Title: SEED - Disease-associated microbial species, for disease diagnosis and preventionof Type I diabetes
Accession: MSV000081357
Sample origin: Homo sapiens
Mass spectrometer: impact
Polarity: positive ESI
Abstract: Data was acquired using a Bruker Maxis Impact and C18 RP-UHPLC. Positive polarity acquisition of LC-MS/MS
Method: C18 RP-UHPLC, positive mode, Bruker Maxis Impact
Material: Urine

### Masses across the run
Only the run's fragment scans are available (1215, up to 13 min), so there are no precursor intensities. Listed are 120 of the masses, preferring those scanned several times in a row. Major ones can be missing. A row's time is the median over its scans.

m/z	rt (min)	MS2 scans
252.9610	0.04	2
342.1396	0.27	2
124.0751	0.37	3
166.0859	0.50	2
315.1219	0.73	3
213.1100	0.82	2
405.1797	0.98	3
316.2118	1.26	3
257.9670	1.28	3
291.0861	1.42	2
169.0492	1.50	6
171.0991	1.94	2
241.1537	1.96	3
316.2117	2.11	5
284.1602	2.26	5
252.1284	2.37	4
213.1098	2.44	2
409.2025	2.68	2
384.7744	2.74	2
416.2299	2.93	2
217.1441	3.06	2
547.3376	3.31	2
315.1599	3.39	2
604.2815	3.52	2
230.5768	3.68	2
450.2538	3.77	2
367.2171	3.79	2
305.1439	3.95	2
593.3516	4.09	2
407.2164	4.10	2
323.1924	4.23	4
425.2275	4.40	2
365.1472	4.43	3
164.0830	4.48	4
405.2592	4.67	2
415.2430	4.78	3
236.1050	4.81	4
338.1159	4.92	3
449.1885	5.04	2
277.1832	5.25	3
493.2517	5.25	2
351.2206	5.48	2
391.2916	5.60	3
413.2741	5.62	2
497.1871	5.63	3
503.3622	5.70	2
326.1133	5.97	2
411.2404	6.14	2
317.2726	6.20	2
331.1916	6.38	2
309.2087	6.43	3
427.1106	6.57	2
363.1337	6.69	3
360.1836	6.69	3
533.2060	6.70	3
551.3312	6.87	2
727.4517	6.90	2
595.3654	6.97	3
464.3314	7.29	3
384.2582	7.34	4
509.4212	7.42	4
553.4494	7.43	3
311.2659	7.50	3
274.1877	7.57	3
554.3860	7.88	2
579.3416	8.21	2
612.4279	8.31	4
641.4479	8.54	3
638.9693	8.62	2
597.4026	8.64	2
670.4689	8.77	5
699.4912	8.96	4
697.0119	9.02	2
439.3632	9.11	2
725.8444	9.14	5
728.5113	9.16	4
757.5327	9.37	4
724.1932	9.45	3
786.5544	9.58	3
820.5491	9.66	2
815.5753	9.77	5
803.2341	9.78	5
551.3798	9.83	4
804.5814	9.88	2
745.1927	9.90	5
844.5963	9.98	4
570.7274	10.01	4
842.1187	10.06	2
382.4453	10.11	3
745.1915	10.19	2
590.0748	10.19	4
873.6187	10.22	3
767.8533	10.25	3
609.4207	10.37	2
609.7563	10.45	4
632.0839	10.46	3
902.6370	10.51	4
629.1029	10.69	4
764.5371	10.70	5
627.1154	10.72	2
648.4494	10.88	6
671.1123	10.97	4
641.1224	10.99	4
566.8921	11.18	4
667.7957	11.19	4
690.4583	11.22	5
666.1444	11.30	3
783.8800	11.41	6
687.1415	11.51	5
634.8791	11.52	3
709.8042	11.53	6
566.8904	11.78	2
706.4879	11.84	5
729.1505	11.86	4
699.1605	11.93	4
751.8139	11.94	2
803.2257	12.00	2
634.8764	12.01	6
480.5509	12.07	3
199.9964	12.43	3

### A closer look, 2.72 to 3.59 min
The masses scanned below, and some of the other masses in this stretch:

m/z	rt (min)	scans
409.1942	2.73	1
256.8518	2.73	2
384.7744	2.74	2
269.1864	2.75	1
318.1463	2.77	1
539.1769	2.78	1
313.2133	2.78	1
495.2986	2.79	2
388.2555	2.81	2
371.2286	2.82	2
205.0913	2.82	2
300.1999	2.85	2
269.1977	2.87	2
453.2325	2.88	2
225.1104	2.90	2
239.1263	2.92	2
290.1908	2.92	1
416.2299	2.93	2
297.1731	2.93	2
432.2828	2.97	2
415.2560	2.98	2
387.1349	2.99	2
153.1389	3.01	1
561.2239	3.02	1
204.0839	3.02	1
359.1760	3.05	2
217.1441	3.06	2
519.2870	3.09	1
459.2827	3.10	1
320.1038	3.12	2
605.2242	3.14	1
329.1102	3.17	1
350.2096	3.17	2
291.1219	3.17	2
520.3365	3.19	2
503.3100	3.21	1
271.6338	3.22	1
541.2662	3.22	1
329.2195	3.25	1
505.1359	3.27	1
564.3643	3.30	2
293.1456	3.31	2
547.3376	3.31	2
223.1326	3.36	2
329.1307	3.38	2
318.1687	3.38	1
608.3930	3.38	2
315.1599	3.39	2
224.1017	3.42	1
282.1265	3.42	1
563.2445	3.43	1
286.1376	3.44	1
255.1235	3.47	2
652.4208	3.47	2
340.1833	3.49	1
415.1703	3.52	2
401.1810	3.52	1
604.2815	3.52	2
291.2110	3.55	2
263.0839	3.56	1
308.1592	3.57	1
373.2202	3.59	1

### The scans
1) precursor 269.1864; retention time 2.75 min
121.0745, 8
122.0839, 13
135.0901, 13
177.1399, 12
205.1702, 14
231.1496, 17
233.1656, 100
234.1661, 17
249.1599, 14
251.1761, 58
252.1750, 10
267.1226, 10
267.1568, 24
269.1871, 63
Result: Ion formula probably C14H25N2O3+. Confidence 0.60.
Fragment ions:
121.0745: C7H9N2+ loss of C7H16O3
135.0901: C8H11N2+ loss of C6H14O3
177.1399: C11H17N2+ loss of C3H8O3
205.1702: C13H21N2+ loss of CH2O2 + H2O
233.1656: C14H21N2O+ loss of 2 H2O
251.1761: C14H23N2O2+ loss of H2O
269.1871: C14H25N2O3+ precursor

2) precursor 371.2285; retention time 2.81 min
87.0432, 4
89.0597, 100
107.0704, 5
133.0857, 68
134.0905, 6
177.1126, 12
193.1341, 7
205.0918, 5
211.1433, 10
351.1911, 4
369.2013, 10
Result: Likely Octaethylene glycol, OCCOCCOCCOCCOCCOCCOCCOCCO (C16H34O9, [M+H]+). Confidence 0.87. Likely class: Organooxygen compounds.
Ranked candidates for C16H34O9 [M+H]+:
Octaethylene glycol, OCCOCCOCCOCCOCCOCCOCCOCCO, p=87%
none of these, p=13%
Fragment ions:
87.0432: C4H7O2+
89.0597: C4H9O2+
107.0704: C4H11O3+
133.0857: C6H13O3+
177.1126: C8H17O4+ loss of C8H18O5

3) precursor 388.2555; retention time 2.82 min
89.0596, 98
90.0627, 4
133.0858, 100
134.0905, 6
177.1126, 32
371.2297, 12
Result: Appears at about the same time as scan 2, and the two masses fit one molecule, C16H34O9, as [M+H]+ there and [M+NH4]+ here. Likely Octaethylene glycol, OCCOCCOCCOCCOCCOCCOCCOCCO (C16H34O9, [M+NH4]+). Confidence 0.89.
Ranked candidates for C16H34O9 [M+NH4]+:
Octaethylene glycol, OCCOCCOCCOCCOCCOCCOCCOCCO, p=89%
none of these, p=11%
Fragment ions:
89.0596: C4H9O2+
133.0858: C6H13O3+
177.1126: C8H17O4+
371.2297: C16H35O9+ loss of NH3

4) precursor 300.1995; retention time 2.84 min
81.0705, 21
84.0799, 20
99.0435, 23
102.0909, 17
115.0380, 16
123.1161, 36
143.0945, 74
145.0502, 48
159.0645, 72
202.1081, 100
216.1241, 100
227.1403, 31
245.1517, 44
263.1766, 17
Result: Ion formula probably C12H30NO7+. The call may need more than this one scan. Confidence 0.73.
Fragment ions:
81.0705: C6H9+
99.0435: C5H7O2+
115.0380: C5H7O3+
123.1161: C9H15+
145.0502: C6H9O4+
159.0645: C7H11O4+
202.1081: C9H16NO4+
216.1241: C10H18NO4+

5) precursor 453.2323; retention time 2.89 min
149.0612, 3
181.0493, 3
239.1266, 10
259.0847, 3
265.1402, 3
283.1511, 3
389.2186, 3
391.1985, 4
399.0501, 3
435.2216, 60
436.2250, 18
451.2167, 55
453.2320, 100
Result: Mass differences fit H2O to 435.2216. Ranked ion formulas (unconfirmed): C25H30FN4O3+, score 0.14; C25H33N4O2S+, score 0.09. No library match.

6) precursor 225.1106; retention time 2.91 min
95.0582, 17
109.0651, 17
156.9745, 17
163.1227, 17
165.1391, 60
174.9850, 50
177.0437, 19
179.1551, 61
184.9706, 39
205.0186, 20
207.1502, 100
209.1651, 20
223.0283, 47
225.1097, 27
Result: Ion formula probably C10H18NaO4+. Much of the strong signal is not assigned to this ion.

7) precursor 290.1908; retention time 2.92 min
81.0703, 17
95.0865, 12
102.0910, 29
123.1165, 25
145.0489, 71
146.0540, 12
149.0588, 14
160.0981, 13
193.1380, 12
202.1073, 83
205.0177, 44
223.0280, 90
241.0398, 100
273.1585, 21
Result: By mass alone: 95.0865 C7H11+. No formula scored well. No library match.

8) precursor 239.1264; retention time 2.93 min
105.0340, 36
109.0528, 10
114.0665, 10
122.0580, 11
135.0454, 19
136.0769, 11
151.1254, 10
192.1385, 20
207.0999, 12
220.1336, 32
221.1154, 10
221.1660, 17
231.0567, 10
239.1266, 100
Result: Ion formula probably C13H19O4+. A better scan would help confirm this.

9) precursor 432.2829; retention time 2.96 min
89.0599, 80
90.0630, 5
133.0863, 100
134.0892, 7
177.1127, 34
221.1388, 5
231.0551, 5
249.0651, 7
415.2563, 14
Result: Likely Nonaethylene glycol, OCCOCCOCCOCCOCCOCCOCCOCCOCCO (C18H38O10, [M+NH4]+). Confidence 0.87.
Ranked candidates for C18H38O10 [M+NH4]+:
Nonaethylene glycol, OCCOCCOCCOCCOCCOCCOCCOCCOCCO, p=87%
none of these, p=13%
Fragment ions:
89.0599: C4H9O2+
133.0863: C6H13O3+
177.1127: C8H17O4+
221.1388: C10H21O5+
415.2563: C18H39O10+ loss of NH3

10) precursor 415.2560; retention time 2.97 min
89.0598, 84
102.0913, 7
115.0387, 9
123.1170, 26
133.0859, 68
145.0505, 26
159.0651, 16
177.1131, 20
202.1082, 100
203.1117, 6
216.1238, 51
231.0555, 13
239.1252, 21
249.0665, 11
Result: Elutes with scan 9, and together they fit one molecule, C18H38O10, as [M+NH4]+ there and [M+H]+ here. The ion is then C18H39O10+.
Fragment ions:
89.0598: C4H9O2+
115.0387: C5H7O3+
123.1170: C9H15+
133.0859: C6H13O3+
145.0505: C6H9O4+
159.0651: C7H11O4+
177.1131: C8H17O4+

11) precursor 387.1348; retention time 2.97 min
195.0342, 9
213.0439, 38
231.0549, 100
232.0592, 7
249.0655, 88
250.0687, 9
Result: Ranked ion formulas (unconfirmed): C20H20FN2O5+, score 0.09. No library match.

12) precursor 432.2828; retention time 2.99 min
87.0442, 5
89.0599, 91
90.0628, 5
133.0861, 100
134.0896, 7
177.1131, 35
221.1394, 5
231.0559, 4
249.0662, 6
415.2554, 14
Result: Likely Nonaethylene glycol, OCCOCCOCCOCCOCCOCCOCCOCCOCCO (C18H38O10, [M+NH4]+). Confidence 0.87.
Ranked candidates for C18H38O10 [M+NH4]+:
Nonaethylene glycol, OCCOCCOCCOCCOCCOCCOCCOCCOCCO, p=87%
none of these, p=13%
Fragment ions:
87.0442: C4H7O2+
89.0599: C4H9O2+
133.0861: C6H13O3+
177.1131: C8H17O4+
221.1394: C10H21O5+
415.2554: C18H39O10+ loss of NH3

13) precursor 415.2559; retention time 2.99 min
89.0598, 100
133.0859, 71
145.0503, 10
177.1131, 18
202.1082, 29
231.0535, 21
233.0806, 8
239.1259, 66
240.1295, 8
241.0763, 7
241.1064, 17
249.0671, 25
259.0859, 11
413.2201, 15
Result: Elutes with scan 9, and together they fit one molecule, C18H38O10, as [M+NH4]+ there and [M+H]+ here. Likely Nonaethylene glycol, OCCOCCOCCOCCOCCOCCOCCOCCOCCO (C18H38O10, [M+H]+). Confidence 0.76.
Ranked candidates for C18H38O10 [M+H]+:
Nonaethylene glycol, OCCOCCOCCOCCOCCOCCOCCOCCOCCO, p=76%
none of these, p=24%
Fragment ions:
89.0598: C4H9O2+
133.0859: C6H13O3+
145.0503: C6H9O4+
177.1131: C8H17O4+

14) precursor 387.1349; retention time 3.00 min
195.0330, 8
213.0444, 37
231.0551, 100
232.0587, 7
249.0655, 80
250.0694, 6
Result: Ranked ion formulas (unconfirmed): C20H20FN2O5+, score 0.09. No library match.

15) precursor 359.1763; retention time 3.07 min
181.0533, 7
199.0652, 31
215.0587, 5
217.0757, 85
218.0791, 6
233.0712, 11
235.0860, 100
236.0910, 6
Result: Ranked ion formulas (unconfirmed): C15H27N4O4S+, score 0.09. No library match.

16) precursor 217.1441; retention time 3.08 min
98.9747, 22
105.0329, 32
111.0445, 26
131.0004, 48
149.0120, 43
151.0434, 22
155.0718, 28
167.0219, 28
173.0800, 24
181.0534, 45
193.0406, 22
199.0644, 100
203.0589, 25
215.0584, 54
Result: Ion formula probably C11H21O4+. The call may need more than this one scan. Much of the strong signal is not assigned to this ion.

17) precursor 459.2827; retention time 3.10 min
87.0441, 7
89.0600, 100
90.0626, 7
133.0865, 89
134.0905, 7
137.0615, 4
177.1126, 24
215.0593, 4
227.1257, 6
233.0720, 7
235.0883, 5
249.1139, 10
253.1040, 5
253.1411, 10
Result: Likely decaethylene glycol, OCCOCCOCCOCCOCCOCCOCCOCCOCCOCCO (C20H42O11, [M+H]+). Confidence 0.83.
Ranked candidates for C20H42O11 [M+H]+:
decaethylene glycol, OCCOCCOCCOCCOCCOCCOCCOCCOCCOCCO, p=83%
none of these, p=17%
Fragment ions:
87.0441: C4H7O2+
89.0600: C4H9O2+
133.0865: C6H13O3+
137.0615: C8H9O2+
177.1126: C8H17O4+
227.1257: C12H19O4+
249.1139: C14H17O4+

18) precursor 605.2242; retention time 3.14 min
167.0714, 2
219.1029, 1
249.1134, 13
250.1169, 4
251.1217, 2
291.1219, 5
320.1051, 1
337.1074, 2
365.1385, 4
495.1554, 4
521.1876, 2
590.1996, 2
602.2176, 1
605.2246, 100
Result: [M+Na]+ of C28H38O13; probably Lyoniresinol 9'-glucoside, COc1cc(C2c3c(cc(OC)c(O)c3OC)CC(CO)C2COC2OC(CO)C(O)C(O)C2O)cc(OC)c1O or a near isomer. Confidence 0.81.
Ranked candidates for C28H38O13 [M+Na]+:
Lyoniresinol 9'-glucoside, COc1cc(C2c3c(cc(OC)c(O)c3OC)CC(CO)C2COC2OC(CO)C(O)C(O)C2O)cc(OC)c1O, p=45%
Lyoniresinol 9-glucoside, COc1cc(C2c3c(cc(OC)c(O)c3OC)CC(COC3OC(CO)C(O)C(O)C3O)C2CO)cc(OC)c1O, p=12%
COc1cc(C2c3c(cc(OC)c(OC)c3O)CC(CO)C2COC2OC(CO)C(O)C(O)C2O)cc(OC)c1O, p=10%
COc1cc(C2c3cc(OC)c(OC4OC(CO)C(O)C(O)C4O)c(OC)c3CC(CO)C2CO)cc(OC)c1O, p=7%
COc1cc(C2c3cc(OC)c(O)c(OC)c3CC(CO)C2COC2OC(CO)C(O)C(O)C2O)cc(OC)c1O, p=7%
none of these, p=19%
Fragment ions:
167.0714: C9H11O3+
219.1029: C13H15O3+
249.1134: C14H17O4+
495.1554: C23H27O12+ loss of C5H11NaO

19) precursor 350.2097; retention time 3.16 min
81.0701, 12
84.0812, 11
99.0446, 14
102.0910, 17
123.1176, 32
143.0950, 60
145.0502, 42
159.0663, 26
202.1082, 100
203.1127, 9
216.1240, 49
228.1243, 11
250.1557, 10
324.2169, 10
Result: By mass alone: 123.1176 C9H15+, 84.0812 C5H10N+. Ranked ion formulas (unconfirmed): C16H33NO5P+, score 0.39. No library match.

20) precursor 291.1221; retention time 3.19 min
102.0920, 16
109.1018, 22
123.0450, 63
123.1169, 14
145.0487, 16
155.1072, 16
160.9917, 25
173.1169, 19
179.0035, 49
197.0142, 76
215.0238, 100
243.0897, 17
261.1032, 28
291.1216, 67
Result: By mass alone: 109.1018 C8H13+. No formula scored well. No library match.

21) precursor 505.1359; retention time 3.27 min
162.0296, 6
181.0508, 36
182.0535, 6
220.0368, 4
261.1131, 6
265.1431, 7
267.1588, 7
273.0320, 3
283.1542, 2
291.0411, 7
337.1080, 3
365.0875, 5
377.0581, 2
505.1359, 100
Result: Ion formula probably C22H26NaO12+. Confidence 0.72.
Ranked candidates for C22H26O12 [M+Na]+:
4-Hydroxy-2-methoxyphenol 1-O-(6-O-syringoyl)glucoside, COc1cc(O)ccc1OC1OC(COC(=O)c2cc(OC)c(O)c(OC)c2)C(O)C(O)C1O, p=11%
COc1cc(OC2OC(COC(=O)c3cc(OC)c(O)c(OC)c3)C(O)C(O)C2O)ccc1O, p=10%
none of these, p=79%
Fragment ions:
181.0508: C9H9O4+
505.1359: C22H26NaO12+ precursor

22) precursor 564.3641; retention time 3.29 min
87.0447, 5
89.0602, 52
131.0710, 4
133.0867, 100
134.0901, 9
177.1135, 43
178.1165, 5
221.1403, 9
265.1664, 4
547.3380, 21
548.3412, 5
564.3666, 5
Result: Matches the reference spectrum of dodecaethylene glycol. Formula C24H50O13, ion [M+NH4]+, structure OCCOCCOCCOCCOCCOCCOCCOCCOCCOCCOCCOCCO.
Fragment ions:
87.0447: C4H7O2+
89.0602: C4H9O2+
131.0710: C6H11O3+
133.0867: C6H13O3+
177.1135: C8H17O4+
221.1403: C10H21O5+
265.1664: C12H25O6+
547.3380: C24H51O13+ loss of NH3

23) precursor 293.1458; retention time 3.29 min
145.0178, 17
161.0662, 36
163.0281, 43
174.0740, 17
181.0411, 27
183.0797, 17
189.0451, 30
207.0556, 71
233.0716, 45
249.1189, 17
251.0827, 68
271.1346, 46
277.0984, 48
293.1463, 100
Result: Reads as calcium adduct ion (CaC15H25O3+). Confidence 0.55.

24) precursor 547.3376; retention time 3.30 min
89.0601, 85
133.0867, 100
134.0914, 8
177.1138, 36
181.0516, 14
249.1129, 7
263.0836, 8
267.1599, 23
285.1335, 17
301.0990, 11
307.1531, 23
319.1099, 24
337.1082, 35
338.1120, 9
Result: Comes out with scan 22, and together they fit one molecule, C24H50O13, as [M+NH4]+ there and [M+H]+ here. Likely dodecaethylene glycol, OCCOCCOCCOCCOCCOCCOCCOCCOCCOCCOCCOCCO (C24H50O13, [M+H]+). A better scan would help confirm this. Confidence 0.71.
Ranked candidates for C24H50O13 [M+H]+:
dodecaethylene glycol, OCCOCCOCCOCCOCCOCCOCCOCCOCCOCCOCCOCCO, p=71%
none of these, p=29%
Fragment ions:
89.0601: C4H9O2+
133.0867: C6H13O3+
177.1138: C8H17O4+
181.0516: C9H9O4+
249.1129: C14H17O4+
267.1599: C15H23O4+
285.1335: C14H21O6+

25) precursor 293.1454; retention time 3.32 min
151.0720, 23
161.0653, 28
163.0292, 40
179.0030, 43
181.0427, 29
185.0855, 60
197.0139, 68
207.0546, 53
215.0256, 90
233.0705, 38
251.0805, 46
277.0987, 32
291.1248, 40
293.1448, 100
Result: Ion formula probably C13H22N2NaO4+. A better scan would help confirm this. Much of the strong signal is not assigned to this ion.

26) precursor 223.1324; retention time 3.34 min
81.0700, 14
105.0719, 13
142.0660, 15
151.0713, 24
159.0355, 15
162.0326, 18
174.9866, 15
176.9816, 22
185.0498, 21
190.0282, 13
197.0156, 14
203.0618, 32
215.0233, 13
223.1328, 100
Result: Ion formula probably C13H19O3+. A better scan would help confirm this. Much of the strong signal is not assigned to this ion.

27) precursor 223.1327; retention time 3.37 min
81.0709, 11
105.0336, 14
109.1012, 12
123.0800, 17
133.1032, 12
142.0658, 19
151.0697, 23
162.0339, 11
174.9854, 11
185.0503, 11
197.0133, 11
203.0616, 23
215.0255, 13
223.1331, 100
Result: Ion formula probably C13H19O3+. A better scan would help confirm this.

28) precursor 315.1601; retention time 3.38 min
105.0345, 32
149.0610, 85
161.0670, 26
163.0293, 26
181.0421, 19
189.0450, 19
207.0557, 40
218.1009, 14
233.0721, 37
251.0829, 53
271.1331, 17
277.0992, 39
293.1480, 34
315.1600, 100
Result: Ion formula probably C19H23O4+. A better scan would help confirm this. Much of the strong signal is not assigned to this ion.

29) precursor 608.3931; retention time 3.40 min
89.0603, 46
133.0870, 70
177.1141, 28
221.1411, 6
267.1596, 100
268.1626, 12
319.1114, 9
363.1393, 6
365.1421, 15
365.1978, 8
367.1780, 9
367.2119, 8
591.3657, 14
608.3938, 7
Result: [M+NH4]+ of C26H54O14; best candidate, uncertain: HO-PEG13-OH, OCCOCCOCCOCCOCCOCCOCCOCCOCCOCCOCCOCCOCCO. Confidence 0.60.
Ranked candidates for C26H54O14 [M+NH4]+:
HO-PEG13-OH, OCCOCCOCCOCCOCCOCCOCCOCCOCCOCCOCCOCCOCCO, p=60%
none of these, p=40%
Fragment ions:
89.0603: C4H9O2+
133.0870: C6H13O3+
177.1141: C8H17O4+
267.1596: C15H23O4+
591.3657: C26H55O14+ loss of NH3

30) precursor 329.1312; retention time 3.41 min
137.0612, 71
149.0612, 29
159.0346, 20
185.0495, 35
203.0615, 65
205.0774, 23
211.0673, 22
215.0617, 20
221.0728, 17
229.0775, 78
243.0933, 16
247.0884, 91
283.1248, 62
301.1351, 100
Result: Mass differences fit CO to 301.1351, CH2O2 to 283.1248. Ranked ion formulas (unconfirmed): C18H18FN2O3+, score 0.83; C19H22O3P+, score 0.08. If right, neutral C18H17FN2O3, [M+H]+. Under C18H18FN2O3+: fragments: 301.1351 C17H18FN2O2+, 283.1248 C17H16FN2O+, 211.0673 C13H8FN2+, 203.0615 C11H8FN2O+, 185.0495 C11H6FN2+, 159.0346 C9H4FN2+. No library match.

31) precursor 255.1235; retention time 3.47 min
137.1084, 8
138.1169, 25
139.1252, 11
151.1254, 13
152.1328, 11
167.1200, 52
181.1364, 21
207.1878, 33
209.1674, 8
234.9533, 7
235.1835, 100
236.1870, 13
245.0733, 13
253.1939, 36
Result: Ion formula probably C13H19O5+. A better scan would help confirm this. Much of the strong signal is not assigned to this ion.

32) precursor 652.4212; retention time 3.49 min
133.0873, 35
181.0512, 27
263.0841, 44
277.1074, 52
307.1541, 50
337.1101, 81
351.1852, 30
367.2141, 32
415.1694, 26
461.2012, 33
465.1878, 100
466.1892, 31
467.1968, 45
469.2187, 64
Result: Ion formula probably C32H62NO12+. The call may need more than this one scan.

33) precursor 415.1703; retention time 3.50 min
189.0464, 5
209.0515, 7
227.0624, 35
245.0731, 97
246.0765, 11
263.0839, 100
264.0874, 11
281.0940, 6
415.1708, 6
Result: Ranked ion formulas (unconfirmed): C22H27N2O4S+, score 0.41. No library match.

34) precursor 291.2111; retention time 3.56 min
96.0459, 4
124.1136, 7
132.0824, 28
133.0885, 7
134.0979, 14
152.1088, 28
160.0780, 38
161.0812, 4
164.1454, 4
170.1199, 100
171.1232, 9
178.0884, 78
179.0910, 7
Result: By mass alone: 152.1088 C9H14NO+, 124.1136 C8H14N+. No formula scored well. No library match.

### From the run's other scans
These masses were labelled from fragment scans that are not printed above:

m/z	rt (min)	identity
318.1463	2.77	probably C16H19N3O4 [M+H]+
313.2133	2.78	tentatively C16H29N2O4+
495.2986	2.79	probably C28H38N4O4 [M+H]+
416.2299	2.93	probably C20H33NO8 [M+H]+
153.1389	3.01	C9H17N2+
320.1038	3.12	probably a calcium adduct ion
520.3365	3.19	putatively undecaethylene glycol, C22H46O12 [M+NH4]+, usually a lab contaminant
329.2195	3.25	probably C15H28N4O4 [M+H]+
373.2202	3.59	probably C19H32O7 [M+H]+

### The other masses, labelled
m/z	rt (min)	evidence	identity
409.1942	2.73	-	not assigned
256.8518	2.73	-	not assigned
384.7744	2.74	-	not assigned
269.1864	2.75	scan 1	tentatively C14H25N2O3+
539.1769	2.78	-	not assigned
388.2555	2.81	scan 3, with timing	probably [M+NH4]+ of the molecule that gives 371.2286 (likely Octaethylene glycol), usually a lab contaminant
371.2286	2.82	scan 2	likely Octaethylene glycol, C16H34O9 [M+H]+, usually a lab contaminant
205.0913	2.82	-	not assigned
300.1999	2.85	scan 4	tentatively C12H30NO7+
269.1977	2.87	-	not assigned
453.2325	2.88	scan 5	not assigned
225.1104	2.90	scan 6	tentatively C10H18NaO4+ (the spectrum may be mixed)
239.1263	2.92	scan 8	tentatively C13H19O4+
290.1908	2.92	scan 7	not assigned
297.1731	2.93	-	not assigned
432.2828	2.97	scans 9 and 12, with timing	probably [M+NH4]+ of the molecule that gives 415.2560 (likely Nonaethylene glycol), usually a lab contaminant
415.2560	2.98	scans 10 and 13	likely Nonaethylene glycol, C18H38O10 [M+H]+, usually a lab contaminant
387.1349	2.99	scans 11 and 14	not assigned
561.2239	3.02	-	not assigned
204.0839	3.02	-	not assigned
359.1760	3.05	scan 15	not assigned
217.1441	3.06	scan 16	tentatively C11H21O4+ (the spectrum may be mixed)
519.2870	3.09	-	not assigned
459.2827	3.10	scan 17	likely decaethylene glycol, C20H42O11 [M+H]+, usually a lab contaminant
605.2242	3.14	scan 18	likely Lyoniresinol 9'-glucoside or an isomer, C28H38O13 [M+Na]+
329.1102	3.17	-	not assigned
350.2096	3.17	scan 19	not assigned
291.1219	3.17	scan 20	not assigned
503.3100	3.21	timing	probably [M+H]+ of the molecule that gives 520.3365 (putatively undecaethylene glycol), usually a lab contaminant
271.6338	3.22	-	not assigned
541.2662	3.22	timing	probably [M+K]+ of the molecule that gives 520.3365 (putatively undecaethylene glycol), usually a lab contaminant
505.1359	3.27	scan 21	tentatively C22H26NaO12+
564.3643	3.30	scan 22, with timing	probably [M+NH4]+ of the molecule that gives 547.3376 (likely dodecaethylene glycol), usually a lab contaminant
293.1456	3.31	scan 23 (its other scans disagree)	probably a calcium adduct ion
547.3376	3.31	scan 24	likely dodecaethylene glycol, C24H50O13 [M+H]+, usually a lab contaminant
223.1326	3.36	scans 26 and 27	tentatively C13H19O3+ (the spectrum may be mixed)
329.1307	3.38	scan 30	not assigned
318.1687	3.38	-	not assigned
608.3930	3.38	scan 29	tentatively HO-PEG13-OH, C26H54O14 [M+NH4]+, usually a lab contaminant
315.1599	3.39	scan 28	tentatively C19H23O4+ (the spectrum may be mixed)
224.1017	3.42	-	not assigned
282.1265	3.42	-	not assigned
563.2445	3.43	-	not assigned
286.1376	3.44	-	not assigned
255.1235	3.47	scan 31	tentatively C13H19O5+ (the spectrum may be mixed)
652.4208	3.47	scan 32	tentatively C32H62NO12+
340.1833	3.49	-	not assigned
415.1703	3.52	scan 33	not assigned
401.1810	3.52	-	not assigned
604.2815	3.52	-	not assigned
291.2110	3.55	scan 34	not assigned
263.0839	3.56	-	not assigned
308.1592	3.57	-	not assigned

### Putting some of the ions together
- At 2.82 min, 2 masses probably come from one molecule, likely Octaethylene glycol (C16H34O9), usually a lab contaminant: 371.2286 [M+H]+ and 388.2555 [M+NH4]+.
- At 2.98 min, 2 masses probably come from one molecule, likely Nonaethylene glycol (C18H38O10), usually a lab contaminant: 415.2560 [M+H]+ and 432.2828 [M+NH4]+.
- At 3.19 min, 3 masses probably come from one molecule, putatively undecaethylene glycol (C22H46O12), usually a lab contaminant: 520.3365 [M+NH4]+, 503.3100 [M+H]+ and 541.2662 [M+K]+.
- At 3.31 min, 2 masses probably come from one molecule, likely dodecaethylene glycol (C24H50O13), usually a lab contaminant: 547.3376 [M+H]+ and 564.3643 [M+NH4]+.